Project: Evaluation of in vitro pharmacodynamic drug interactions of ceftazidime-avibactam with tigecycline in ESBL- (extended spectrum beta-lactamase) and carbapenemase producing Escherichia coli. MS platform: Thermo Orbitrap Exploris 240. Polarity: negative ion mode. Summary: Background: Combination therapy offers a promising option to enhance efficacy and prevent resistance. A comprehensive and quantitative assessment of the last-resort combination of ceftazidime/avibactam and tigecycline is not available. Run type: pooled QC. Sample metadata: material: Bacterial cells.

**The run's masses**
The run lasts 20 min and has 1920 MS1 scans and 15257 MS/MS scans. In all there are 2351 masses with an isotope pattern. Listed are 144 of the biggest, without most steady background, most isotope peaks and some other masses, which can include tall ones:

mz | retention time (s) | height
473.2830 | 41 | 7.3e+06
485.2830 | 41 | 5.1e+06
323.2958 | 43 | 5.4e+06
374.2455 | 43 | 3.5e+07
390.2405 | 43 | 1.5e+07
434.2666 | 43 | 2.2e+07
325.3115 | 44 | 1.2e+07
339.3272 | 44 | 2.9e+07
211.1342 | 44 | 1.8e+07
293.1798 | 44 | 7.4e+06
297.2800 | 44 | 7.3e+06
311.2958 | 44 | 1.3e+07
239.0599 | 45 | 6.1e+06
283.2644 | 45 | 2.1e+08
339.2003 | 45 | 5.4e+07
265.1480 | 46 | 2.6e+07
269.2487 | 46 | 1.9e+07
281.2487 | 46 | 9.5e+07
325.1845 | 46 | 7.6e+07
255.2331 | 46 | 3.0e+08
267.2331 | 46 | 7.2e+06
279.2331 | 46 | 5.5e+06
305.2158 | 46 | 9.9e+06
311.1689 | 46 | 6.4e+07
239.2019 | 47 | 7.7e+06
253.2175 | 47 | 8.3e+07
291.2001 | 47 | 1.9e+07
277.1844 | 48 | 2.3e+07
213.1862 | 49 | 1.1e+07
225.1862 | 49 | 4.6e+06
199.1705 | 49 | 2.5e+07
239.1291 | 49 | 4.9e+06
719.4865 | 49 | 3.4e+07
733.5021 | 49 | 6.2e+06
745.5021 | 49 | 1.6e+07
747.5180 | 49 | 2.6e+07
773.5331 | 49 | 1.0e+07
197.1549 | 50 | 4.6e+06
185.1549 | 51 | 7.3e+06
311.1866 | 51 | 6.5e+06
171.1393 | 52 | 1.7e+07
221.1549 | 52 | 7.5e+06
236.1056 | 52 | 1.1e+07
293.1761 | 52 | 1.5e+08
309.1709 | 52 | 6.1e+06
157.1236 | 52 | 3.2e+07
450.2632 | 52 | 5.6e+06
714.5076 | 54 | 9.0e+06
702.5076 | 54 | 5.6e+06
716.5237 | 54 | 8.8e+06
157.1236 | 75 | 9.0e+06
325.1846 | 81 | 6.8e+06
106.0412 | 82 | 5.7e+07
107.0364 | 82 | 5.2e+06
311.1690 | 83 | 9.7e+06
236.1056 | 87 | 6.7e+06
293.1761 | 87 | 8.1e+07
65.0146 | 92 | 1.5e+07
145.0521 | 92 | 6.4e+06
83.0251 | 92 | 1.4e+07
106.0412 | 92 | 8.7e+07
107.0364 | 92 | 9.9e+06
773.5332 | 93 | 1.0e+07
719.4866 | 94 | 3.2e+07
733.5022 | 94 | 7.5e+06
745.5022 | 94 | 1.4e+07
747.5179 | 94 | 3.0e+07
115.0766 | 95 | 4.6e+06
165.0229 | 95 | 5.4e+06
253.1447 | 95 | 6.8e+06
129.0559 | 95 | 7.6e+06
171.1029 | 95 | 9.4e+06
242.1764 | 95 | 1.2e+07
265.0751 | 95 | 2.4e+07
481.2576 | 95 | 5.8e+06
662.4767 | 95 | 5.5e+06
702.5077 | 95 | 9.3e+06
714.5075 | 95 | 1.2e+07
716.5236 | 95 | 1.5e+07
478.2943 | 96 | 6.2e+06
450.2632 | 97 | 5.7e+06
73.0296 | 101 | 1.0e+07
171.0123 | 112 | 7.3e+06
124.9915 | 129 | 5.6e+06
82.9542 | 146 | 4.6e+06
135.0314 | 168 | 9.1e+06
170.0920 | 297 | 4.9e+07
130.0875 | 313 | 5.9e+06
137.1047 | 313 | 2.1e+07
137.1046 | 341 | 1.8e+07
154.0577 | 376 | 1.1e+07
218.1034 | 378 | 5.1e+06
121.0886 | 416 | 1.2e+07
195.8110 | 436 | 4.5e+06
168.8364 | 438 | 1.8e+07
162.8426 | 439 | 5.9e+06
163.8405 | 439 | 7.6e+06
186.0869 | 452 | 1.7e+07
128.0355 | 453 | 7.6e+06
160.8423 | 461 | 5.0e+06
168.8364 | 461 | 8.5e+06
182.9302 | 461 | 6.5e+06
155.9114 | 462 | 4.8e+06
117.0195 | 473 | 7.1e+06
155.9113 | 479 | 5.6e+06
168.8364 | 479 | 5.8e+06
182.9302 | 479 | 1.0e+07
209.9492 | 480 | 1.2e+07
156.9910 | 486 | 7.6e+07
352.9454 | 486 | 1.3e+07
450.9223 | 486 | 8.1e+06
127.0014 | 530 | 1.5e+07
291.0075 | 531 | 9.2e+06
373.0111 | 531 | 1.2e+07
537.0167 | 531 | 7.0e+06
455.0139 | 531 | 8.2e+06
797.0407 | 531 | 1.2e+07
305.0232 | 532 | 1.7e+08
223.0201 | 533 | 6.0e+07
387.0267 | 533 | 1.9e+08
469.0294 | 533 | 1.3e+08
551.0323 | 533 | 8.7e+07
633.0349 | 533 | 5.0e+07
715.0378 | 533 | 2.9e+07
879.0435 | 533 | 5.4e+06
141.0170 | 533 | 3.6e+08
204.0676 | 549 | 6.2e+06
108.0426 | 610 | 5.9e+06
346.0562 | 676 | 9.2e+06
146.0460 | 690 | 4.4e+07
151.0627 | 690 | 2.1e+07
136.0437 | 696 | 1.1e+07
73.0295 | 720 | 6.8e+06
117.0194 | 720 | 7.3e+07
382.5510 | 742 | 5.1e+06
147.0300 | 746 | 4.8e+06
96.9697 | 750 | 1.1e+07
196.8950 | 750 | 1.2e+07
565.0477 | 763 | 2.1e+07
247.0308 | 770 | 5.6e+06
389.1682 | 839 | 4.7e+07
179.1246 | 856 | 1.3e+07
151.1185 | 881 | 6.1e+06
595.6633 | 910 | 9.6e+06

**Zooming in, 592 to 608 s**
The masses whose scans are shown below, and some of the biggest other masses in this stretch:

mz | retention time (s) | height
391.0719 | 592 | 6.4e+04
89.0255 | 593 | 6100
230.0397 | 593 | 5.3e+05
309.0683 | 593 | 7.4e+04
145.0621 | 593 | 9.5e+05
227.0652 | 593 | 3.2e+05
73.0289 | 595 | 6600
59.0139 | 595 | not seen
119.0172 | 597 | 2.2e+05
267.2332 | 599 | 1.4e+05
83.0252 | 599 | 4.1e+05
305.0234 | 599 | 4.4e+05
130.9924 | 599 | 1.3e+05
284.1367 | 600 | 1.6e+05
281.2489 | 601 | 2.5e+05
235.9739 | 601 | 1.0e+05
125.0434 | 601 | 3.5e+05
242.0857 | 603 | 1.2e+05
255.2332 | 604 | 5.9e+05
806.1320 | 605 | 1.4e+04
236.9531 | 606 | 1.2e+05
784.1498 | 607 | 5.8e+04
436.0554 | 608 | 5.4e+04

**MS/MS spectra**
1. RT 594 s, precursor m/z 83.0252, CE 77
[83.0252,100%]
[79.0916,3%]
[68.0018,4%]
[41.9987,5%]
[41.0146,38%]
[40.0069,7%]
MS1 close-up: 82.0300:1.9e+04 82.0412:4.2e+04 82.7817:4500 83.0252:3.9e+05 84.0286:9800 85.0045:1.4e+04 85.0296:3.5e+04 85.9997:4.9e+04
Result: C3H3N2O-; most likely C3H4N2O as [M-H]-. No structure assigned.
Possible structures for C3H4N2O [M-H]- (probability):
  N-cyanoacetamide, CC(=O)NC#N (0.43)
  not listed (0.57)

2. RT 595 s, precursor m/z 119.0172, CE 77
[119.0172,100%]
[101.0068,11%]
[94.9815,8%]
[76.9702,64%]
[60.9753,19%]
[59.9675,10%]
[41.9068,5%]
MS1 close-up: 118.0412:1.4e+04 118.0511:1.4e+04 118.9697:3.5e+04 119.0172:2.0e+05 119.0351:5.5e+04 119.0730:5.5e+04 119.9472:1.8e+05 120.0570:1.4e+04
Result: Best ion formula, uncertain: C4H7O2S-. Likely class: Sulfonyls.

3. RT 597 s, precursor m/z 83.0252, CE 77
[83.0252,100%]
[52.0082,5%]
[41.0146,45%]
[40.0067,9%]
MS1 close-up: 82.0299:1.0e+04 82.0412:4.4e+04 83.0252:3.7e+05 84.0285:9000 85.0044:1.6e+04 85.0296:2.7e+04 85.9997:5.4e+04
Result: Ion formula C3H3N2O-; adduct and structure open.
Possible structures for C3H4N2O [M-H]- (probability):
  1,3-Dihydroimidazol-2-one, O=c1[nH]cc[nH]1 (0.28)
  Cyanoacetamide, N#CCC(N)=O (0.05)
  not listed (0.67)

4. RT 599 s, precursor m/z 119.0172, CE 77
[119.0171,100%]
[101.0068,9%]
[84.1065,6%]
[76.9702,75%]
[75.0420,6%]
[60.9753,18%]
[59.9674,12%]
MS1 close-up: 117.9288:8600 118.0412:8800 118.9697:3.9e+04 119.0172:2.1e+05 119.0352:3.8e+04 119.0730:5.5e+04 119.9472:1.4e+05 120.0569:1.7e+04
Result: Best ion formula, uncertain: C4H7O2S-. Likely class: Sulfonyls.

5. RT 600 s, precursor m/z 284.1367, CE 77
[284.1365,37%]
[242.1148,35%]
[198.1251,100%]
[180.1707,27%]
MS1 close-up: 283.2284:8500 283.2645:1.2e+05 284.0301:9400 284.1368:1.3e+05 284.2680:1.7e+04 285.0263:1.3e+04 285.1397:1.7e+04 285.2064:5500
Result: C11H18N5O4-; most likely C11H19N5O4 as [M-H]-. No structure assigned.
Possible structures for C11H19N5O4 [M-H]- (probability):
  NC(N)=NCCCC(NC(=O)C1CCC(=O)N1)C(=O)O (0.48)
  not listed (0.52)

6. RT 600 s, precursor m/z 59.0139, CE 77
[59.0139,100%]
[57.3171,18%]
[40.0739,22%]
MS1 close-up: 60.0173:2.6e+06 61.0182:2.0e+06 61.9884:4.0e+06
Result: Ion formula C2H3O2-; adduct and structure open. This scan alone may not settle the call.

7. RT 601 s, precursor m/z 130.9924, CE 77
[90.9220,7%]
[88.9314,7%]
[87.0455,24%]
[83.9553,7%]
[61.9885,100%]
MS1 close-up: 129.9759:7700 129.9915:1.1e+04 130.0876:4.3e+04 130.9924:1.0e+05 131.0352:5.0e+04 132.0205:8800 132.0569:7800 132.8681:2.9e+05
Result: Reads as inorganic or metal-containing ion. This scan alone may not settle the call.

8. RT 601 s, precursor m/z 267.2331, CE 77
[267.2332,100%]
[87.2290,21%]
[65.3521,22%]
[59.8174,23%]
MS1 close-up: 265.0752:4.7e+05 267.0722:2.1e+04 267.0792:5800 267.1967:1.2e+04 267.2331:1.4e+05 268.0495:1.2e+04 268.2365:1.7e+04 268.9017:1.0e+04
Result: Best ion formula, uncertain: C17H31O2-. This scan alone may not settle the call.

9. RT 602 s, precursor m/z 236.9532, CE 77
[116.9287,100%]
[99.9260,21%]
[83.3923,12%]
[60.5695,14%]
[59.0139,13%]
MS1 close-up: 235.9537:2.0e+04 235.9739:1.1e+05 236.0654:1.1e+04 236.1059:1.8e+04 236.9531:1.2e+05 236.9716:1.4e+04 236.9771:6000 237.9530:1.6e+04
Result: Reads as inorganic or metal-containing ion. This scan alone may not settle the call.

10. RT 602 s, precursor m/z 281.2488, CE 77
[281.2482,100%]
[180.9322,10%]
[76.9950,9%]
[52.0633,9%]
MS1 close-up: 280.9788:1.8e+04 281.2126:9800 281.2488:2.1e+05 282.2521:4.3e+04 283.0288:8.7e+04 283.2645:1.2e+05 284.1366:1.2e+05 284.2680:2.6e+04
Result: Ion formula C18H33O2-; adduct and structure open.

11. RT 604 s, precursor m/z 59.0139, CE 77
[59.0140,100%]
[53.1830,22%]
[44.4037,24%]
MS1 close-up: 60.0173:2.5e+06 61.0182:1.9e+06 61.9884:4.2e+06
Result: Ion formula C2H3O2-; adduct and structure open. This scan alone may not settle the call.

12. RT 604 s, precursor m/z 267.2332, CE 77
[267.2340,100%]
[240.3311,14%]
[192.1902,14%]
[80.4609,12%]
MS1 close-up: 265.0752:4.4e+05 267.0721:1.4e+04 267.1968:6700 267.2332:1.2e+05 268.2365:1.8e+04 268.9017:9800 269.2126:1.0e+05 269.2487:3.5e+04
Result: Best ion formula, uncertain: C17H31O2-. This scan alone may not settle the call.

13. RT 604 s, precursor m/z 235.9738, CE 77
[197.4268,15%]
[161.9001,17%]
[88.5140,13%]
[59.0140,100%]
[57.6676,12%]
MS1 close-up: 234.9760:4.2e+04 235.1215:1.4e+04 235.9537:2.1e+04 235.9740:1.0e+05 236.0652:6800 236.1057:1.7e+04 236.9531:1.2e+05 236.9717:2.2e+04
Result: Reads as inorganic or metal-containing ion. This scan alone may not settle the call.

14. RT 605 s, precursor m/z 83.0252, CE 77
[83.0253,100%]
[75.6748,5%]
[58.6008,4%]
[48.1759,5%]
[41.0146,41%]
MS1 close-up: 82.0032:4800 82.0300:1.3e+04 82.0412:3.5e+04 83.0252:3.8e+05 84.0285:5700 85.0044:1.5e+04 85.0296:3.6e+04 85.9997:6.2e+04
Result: Ion formula C3H3N2O-; adduct and structure open. This scan alone may not settle the call.
Possible structures for C3H4N2O [M-H]- (probability):
  1,3-Dihydroimidazol-2-one, O=c1[nH]cc[nH]1 (0.10)
  not listed (0.90)

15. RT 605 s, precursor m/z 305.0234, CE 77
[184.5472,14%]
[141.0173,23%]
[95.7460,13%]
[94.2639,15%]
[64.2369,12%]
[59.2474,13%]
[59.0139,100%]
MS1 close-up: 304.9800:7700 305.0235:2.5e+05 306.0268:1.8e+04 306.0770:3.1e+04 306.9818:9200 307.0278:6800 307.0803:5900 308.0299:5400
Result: Probably not a sample metabolite as such: salt cluster ion, C8H12O8Na3-.

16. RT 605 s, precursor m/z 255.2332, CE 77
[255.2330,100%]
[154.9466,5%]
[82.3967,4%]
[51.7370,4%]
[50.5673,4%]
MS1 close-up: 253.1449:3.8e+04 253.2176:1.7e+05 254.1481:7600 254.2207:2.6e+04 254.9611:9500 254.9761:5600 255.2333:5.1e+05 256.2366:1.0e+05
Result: Ion formula C16H31O2-; adduct and structure open. This scan alone may not settle the call.

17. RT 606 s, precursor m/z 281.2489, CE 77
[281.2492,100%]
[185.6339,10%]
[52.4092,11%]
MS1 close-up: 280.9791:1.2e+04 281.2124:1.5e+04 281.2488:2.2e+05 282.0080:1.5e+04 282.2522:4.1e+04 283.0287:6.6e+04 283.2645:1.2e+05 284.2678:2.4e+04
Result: Ion formula C18H33O2-; adduct and structure open. This scan alone may not settle the call.

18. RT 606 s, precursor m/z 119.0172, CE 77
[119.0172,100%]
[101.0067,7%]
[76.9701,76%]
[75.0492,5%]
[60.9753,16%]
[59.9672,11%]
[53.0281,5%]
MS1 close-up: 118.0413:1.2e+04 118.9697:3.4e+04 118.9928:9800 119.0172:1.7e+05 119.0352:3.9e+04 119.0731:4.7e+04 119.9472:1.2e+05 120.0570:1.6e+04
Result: Best ion formula, uncertain: C4H7O2S-. Likely class: Sulfonyls.

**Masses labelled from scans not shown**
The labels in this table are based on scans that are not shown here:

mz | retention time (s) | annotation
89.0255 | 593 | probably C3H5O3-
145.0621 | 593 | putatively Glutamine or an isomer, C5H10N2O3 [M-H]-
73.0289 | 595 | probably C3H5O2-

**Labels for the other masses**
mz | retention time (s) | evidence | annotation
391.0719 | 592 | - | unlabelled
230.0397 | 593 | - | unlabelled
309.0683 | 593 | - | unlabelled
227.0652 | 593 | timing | probably [M-H+CH3COONa]- of the molecule that gives 145.0621 (putatively Glutamine or an isomer)
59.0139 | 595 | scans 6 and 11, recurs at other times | probably C2H3O2- (not in the survey scan, so doubtful) (perhaps background, or a peak's tail)
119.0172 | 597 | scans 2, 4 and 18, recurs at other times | tentatively C4H7O2S- (perhaps background, or a peak's tail)
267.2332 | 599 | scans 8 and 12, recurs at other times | tentatively C17H31O2- (perhaps background, or a peak's tail)
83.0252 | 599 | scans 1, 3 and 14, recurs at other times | probably C3H4N2O [M-H]- (perhaps background, or a peak's tail)
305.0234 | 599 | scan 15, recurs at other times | probably a salt cluster ion (perhaps background, or a peak's tail)
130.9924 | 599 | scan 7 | probably an inorganic or metal-containing ion
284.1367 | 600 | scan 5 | probably C11H19N5O4 [M-H]-
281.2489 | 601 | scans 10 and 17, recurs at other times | probably C18H33O2- (perhaps background, or a peak's tail)
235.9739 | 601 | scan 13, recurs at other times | probably an inorganic or metal-containing ion (perhaps background, or a peak's tail)
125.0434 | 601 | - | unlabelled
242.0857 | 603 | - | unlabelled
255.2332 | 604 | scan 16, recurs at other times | probably C16H31O2- (perhaps background, or a peak's tail)
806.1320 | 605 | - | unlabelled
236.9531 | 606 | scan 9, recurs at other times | probably an inorganic or metal-containing ion (perhaps background, or a peak's tail)
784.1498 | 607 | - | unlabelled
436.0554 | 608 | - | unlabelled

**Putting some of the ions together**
- At 593 s, 2 masses probably come from one molecule, putatively Glutamine or an isomer (C5H10N2O3): 145.0621 [M-H]- and 227.0652 [M-H+CH3COONa]-.